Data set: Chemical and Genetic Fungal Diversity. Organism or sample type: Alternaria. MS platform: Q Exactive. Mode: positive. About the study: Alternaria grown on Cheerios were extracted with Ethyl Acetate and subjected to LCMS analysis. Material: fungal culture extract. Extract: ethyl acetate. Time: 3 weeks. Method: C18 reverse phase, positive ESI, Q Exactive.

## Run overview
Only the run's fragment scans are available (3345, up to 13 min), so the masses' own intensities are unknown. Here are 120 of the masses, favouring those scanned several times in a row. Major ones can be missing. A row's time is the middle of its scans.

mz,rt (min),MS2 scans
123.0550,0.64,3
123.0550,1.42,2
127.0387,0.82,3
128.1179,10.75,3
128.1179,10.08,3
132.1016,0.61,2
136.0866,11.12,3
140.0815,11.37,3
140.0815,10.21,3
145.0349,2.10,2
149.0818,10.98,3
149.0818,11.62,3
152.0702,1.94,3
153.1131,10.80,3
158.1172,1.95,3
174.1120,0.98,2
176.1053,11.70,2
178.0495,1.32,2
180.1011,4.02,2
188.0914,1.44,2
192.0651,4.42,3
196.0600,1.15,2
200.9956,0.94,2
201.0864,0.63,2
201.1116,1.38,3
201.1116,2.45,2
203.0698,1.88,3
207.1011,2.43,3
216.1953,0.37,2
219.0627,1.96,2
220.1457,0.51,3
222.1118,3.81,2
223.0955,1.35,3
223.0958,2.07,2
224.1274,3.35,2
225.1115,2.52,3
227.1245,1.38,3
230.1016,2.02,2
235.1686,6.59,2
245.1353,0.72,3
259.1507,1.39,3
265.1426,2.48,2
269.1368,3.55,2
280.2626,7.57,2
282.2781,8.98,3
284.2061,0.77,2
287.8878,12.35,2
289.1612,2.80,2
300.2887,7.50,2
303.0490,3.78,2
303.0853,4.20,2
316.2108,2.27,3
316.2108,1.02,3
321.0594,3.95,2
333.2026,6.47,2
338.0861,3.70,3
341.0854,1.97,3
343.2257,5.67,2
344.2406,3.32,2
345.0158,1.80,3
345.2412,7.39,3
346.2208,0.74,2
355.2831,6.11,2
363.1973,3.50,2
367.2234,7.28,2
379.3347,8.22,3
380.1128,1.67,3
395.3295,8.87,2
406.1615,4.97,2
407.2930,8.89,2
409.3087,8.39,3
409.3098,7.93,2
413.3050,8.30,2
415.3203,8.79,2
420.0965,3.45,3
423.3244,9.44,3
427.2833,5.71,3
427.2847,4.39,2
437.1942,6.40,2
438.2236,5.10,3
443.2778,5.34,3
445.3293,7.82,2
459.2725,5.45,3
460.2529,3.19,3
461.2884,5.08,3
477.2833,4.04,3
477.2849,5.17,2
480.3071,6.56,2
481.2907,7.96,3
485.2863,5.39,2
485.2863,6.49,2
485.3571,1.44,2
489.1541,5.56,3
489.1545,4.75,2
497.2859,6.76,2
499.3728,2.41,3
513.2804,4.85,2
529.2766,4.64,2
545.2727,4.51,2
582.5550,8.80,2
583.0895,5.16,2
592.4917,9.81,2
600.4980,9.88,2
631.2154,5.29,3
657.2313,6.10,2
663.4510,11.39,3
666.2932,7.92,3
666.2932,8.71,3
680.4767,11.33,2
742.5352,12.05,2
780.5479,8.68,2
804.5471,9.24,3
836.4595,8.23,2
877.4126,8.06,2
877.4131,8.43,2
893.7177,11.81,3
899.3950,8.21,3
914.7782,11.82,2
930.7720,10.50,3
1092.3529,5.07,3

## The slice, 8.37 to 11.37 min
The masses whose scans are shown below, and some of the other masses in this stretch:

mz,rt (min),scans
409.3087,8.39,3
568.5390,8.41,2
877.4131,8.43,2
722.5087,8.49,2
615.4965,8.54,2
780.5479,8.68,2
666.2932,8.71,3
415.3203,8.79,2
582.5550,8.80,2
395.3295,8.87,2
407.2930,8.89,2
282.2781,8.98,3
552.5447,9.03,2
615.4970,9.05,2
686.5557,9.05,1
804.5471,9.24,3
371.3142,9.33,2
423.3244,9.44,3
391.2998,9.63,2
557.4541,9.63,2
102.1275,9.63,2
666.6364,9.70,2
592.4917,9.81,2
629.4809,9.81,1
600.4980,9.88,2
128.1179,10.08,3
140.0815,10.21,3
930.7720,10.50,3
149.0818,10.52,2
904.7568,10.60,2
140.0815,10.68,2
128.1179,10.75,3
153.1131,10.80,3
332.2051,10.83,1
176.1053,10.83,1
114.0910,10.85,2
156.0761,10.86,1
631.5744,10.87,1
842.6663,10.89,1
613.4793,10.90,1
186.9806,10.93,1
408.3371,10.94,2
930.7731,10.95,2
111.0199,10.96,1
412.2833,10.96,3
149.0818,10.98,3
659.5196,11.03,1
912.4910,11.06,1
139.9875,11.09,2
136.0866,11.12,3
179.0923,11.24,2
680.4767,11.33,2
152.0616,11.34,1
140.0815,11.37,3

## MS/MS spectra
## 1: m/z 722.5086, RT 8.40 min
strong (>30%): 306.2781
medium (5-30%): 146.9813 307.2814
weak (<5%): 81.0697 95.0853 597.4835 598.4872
Ion formula probably C41H73NO7P+. Another ion of the same compound would help confirm this.
Peak formulas, by exact mass:
306.2781: C20H36NO+

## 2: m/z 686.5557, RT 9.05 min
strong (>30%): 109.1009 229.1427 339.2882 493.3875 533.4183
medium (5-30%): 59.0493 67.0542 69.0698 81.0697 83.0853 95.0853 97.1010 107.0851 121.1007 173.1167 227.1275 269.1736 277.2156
Ion formula probably C39H76NO8+.
Peak formulas, by exact mass:
59.0493: C3H7O+
67.0542: C5H7+
69.0698: C5H9+
81.0697: C6H9+
83.0853: C6H11+
95.0853: C7H11+
97.1010: C7H13+
107.0851: C8H11+
109.1009: C8H13+
121.1007: C9H13+
173.1167: C9H17O3+
227.1275: C12H19O4+
229.1427: C12H21O4+
269.1736: C15H25O4+
277.2156: C18H29O2+
339.2882: C21H39O3+

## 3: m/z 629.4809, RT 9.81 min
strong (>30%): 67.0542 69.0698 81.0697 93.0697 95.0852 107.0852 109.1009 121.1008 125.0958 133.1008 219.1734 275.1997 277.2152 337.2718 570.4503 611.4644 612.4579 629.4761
Low-mass fragments fit 133.1008 C10H13+, 125.0958 C8H13O+, 121.1008 C9H13+, 109.1009 C8H13+, 107.0852 C8H11+, 95.0852 C7H11+, 93.0697 C7H9+, 81.0697 C6H9+, 69.0698 C5H9+, 67.0542 C5H7+. Ranked ion formulas (unconfirmed): C33H65N4O7+, score 0.30. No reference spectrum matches.

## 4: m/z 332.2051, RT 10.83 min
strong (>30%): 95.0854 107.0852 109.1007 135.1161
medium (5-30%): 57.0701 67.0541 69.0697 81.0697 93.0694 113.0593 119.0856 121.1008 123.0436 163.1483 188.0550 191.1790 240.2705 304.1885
Ion formula probably C16H30NO6+.
Peak formulas, by exact mass:
57.0701: C4H9+
67.0541: C5H7+
69.0697: C5H9+
81.0697: C6H9+
93.0694: C7H9+
95.0854: C7H11+
107.0852: C8H11+
109.1007: C8H13+
113.0593: C6H9O2+
119.0856: C9H11+
121.1008: C9H13+
123.0436: C7H7O2+
135.1161: C10H15+
163.1483: C12H19+
188.0550: C7H10NO5+
191.1790: C14H23+

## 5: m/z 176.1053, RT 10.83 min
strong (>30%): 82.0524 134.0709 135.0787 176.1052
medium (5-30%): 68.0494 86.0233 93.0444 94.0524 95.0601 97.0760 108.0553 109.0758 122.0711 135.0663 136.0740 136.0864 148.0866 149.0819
Low-mass fragments fit 149.0819 C7H9N4+, 148.0866 C8H10N3+, 136.0864 C7H10N3+, 135.0663 C6H7N4+, 134.0709 C7H8N3+, 122.0711 C6H8N3+, 109.0758 C6H9N2+, 108.0553 C5H6N3+, 68.0494 C4H6N+. Formula: undetermined. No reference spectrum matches.

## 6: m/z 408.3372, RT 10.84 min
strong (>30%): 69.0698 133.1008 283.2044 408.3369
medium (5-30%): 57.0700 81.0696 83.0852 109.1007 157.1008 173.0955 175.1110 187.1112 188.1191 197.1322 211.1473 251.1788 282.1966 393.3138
Low-mass fragments fit 157.1008 C12H13+, 133.1008 C10H13+, 109.1007 C8H13+, 83.0852 C6H11+, 81.0696 C6H9+, 69.0698 C5H9+, 57.0700 C4H9+. Formula: undetermined. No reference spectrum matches.

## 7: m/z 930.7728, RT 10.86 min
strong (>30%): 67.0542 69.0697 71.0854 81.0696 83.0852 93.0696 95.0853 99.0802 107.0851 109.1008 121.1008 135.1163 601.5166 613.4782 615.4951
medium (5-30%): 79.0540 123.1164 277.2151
Likely formula C57H100O8 ([M+NH4]+, ion C57H104NO8+).
Peak formulas, by exact mass:
67.0542: C5H7+
69.0697: C5H9+
71.0854: C5H11+
79.0540: C6H7+
81.0696: C6H9+
83.0852: C6H11+
93.0696: C7H9+
95.0853: C7H11+
99.0802: C6H11O+
107.0851: C8H11+
109.1008: C8H13+
121.1008: C9H13+
123.1164: C9H15+
135.1163: C10H15+
277.2151: C18H29O2+
601.5166: C39H69O4+
615.4951: C39H67O5+

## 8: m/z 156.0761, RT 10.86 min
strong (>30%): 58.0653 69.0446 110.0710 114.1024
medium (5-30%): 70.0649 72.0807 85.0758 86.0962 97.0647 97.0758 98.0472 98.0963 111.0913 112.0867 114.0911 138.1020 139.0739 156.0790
Tentatively histidine, NC(Cc1c[nH]cn1)C(=O)O (C6H9N3O2, [M+H]+).
Peak formulas, by exact mass:
58.0653: C3H8N+
69.0446: C3H5N2+
70.0649: C4H8N+
72.0807: C4H10N+
85.0758: C4H9N2+
97.0758: C5H9N2+
110.0710: C5H8N3+
112.0867: C5H10N3+
139.0739: C6H9N3O+•
Ranked candidates for C6H9N3O2 [M+H]+:
histidine, NC(Cc1c[nH]cn1)C(=O)O 58%
none of these 42%

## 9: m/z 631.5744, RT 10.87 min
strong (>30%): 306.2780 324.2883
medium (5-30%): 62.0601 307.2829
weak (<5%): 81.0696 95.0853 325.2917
Ranked ion formulas (unconfirmed): C40H75N2O3+, score 0.71. Top candidate: [M+H]+ of C40H74N2O3. If C40H75N2O3+: fragment formulas: 324.2883 C20H38NO2+, 306.2780 C20H36NO+, 62.0601 C2H8NO+. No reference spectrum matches.

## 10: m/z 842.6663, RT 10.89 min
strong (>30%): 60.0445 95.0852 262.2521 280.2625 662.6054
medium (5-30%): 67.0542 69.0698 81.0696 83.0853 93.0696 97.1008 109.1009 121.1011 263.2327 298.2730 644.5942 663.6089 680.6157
Probably HexCer 42:2;O4, C48H91NO10, as [M+H]+.
Peak formulas, by exact mass:
60.0445: C2H6NO+
67.0542: C5H7+
69.0698: C5H9+
81.0696: C6H9+
83.0853: C6H11+
93.0696: C7H9+
95.0852: C7H11+
97.1008: C7H13+
109.1009: C8H13+
121.1011: C9H13+
262.2521: C18H32N+
280.2625: C18H34NO+
298.2730: C18H36NO2+
644.5942: C42H78NO3+
662.6054: C42H80NO4+
680.6157: C42H82NO5+

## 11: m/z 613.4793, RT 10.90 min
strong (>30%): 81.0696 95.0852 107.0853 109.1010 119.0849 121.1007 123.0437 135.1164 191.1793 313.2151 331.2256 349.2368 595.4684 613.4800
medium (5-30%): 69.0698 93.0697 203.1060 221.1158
Losses from the precursor: H2O to 595.4684. Ranked ion formulas (unconfirmed): C39H65O5+, score 0.87. Top candidate: [M+H]+ of C39H64O5. If C39H65O5+: fragment formulas: 595.4684 C39H63O4+, 349.2368 C21H33O4+, 331.2256 C21H31O3+, 313.2151 C21H29O2+, 221.1158 C13H17O3+, 203.1060 C13H15O2+, 191.1793 C14H23+, 135.1164 C10H15+, 123.0437 C7H7O2+, 121.1007 C9H13+, 119.0849 C9H11+, 109.1010 C8H13+, 107.0853 C8H11+, 95.0852 C7H11+, 93.0697 C7H9+, 81.0696 C6H9+, 69.0698 C5H9+. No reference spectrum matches.

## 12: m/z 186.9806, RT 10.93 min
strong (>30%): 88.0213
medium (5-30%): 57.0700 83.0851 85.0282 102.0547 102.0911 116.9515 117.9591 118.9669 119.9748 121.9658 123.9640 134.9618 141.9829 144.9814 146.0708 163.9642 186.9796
Likely inorganic or metal-containing ion. A better scan would help confirm this.

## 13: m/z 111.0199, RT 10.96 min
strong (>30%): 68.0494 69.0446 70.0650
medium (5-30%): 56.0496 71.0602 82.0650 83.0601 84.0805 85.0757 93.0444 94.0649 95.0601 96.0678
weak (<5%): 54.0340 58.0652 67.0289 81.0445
Formula: undetermined. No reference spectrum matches.

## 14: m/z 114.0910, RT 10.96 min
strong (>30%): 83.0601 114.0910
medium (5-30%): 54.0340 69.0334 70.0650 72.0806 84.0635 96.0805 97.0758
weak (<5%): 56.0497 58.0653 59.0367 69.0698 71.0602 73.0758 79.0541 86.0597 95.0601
Likely formula C6H11NO ([M+H]+, ion C6H12NO+).

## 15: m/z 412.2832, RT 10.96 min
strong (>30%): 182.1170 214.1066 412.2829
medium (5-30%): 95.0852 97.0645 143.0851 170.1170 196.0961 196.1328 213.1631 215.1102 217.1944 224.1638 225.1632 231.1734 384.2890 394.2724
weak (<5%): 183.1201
Ion formula C26H38NO3+; adduct and structure open. Likely class: Prenol lipids.
Peak formulas, by exact mass:
95.0852: C7H11+
97.0645: C6H9O+
143.0851: C11H11+
170.1170: C9H16NO2+
182.1170: C10H16NO2+
196.0961: C10H14NO3+
196.1328: C11H18NO2+
213.1631: C16H21+
217.1944: C16H25+
224.1638: C13H22NO2+
225.1632: C17H21+
231.1734: C16H23O+
384.2890: C25H38NO2+
394.2724: C26H36NO2+
412.2829: precursor

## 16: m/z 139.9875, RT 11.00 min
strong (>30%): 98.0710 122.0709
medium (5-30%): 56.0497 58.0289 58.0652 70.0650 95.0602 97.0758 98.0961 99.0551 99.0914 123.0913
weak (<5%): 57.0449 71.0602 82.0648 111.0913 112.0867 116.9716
Formula: undetermined. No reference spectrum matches.

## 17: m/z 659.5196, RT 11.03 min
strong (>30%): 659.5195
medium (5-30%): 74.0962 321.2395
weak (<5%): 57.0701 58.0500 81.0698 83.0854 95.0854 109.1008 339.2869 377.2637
Likely formula C39H72O6 ([M+Na]+, ion C39H72NaO6+). A better scan would help confirm this.
Peak formulas, by exact mass:
57.0701: C4H9+
81.0698: C6H9+
83.0854: C6H11+
95.0854: C7H11+
109.1008: C8H13+
321.2395: C18H34NaO3+
339.2869: C19H40NaO3+
659.5195: precursor
Ranked candidates for C39H72O6 [M+Na]+:
CCCCCCCCC1OC1CCCCCCCC(=O)OCC(C)OC(=O)CCCCCCCC1OC1CCCCCCCC 6%
CCCCCCC(O)CC=CCCCCCCCC(=O)OCC(C)OC(=O)CCCCCCCC=CCC(O)CCCCCC 4%
none of these 90%

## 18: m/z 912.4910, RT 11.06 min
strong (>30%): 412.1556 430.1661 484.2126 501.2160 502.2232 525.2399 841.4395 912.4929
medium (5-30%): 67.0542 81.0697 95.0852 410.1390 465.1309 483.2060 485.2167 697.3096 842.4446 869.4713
Low-mass fragments fit 95.0852 C7H11+, 81.0697 C6H9+, 67.0542 C5H7+. Formula: undetermined. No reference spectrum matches.

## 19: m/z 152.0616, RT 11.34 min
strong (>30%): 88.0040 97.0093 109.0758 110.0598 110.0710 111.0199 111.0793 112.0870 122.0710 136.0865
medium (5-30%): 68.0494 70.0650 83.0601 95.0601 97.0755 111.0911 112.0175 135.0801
Formula: undetermined. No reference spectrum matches.

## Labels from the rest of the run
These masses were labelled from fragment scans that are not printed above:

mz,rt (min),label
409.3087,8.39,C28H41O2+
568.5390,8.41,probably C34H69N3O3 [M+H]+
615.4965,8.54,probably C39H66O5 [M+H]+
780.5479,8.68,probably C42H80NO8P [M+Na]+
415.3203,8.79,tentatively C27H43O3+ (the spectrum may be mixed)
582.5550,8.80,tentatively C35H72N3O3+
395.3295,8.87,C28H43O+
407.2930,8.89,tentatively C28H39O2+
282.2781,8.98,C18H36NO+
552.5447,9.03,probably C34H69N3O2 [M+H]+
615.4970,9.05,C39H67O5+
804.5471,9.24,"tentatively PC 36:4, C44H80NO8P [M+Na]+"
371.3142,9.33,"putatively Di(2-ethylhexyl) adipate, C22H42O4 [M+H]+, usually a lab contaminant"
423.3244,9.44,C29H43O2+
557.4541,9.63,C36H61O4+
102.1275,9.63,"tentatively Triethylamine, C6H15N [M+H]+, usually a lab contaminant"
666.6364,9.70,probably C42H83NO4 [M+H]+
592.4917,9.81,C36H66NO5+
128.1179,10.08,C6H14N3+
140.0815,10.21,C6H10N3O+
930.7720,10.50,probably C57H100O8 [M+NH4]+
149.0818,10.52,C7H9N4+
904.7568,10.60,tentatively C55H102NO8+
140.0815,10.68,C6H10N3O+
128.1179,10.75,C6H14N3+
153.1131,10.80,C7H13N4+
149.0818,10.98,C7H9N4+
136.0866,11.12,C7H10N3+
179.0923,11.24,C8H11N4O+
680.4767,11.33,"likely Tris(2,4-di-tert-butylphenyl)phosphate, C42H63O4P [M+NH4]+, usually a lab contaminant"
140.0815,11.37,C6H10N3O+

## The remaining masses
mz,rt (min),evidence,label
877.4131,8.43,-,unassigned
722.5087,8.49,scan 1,tentatively C41H73NO7P+
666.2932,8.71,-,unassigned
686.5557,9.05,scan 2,tentatively C39H76NO8+
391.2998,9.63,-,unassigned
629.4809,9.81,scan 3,unassigned
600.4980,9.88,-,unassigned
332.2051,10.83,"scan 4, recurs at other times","tentatively C16H30NO6+ (perhaps background, or a peak's tail)"
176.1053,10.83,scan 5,unassigned
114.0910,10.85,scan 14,probably C6H11NO [M+H]+
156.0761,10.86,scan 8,"tentatively histidine, C6H9N3O2 [M+H]+"
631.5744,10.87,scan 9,unassigned
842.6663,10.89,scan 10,"likely HexCer 42:2;O4, C48H91NO10 [M+H]+"
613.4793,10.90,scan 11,unassigned
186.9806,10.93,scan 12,probably an inorganic or metal-containing ion
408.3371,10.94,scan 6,unassigned
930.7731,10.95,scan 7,probably C57H100O8 [M+NH4]+
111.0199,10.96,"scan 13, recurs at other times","unassigned (perhaps background, or a peak's tail)"
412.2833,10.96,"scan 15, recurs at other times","C26H38NO3+ (perhaps background, or a peak's tail)"
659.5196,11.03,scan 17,probably C39H72O6 [M+Na]+
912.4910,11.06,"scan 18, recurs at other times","unassigned (perhaps background, or a peak's tail)"
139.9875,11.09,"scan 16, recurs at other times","unassigned (perhaps background, or a peak's tail)"
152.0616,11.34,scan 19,unassigned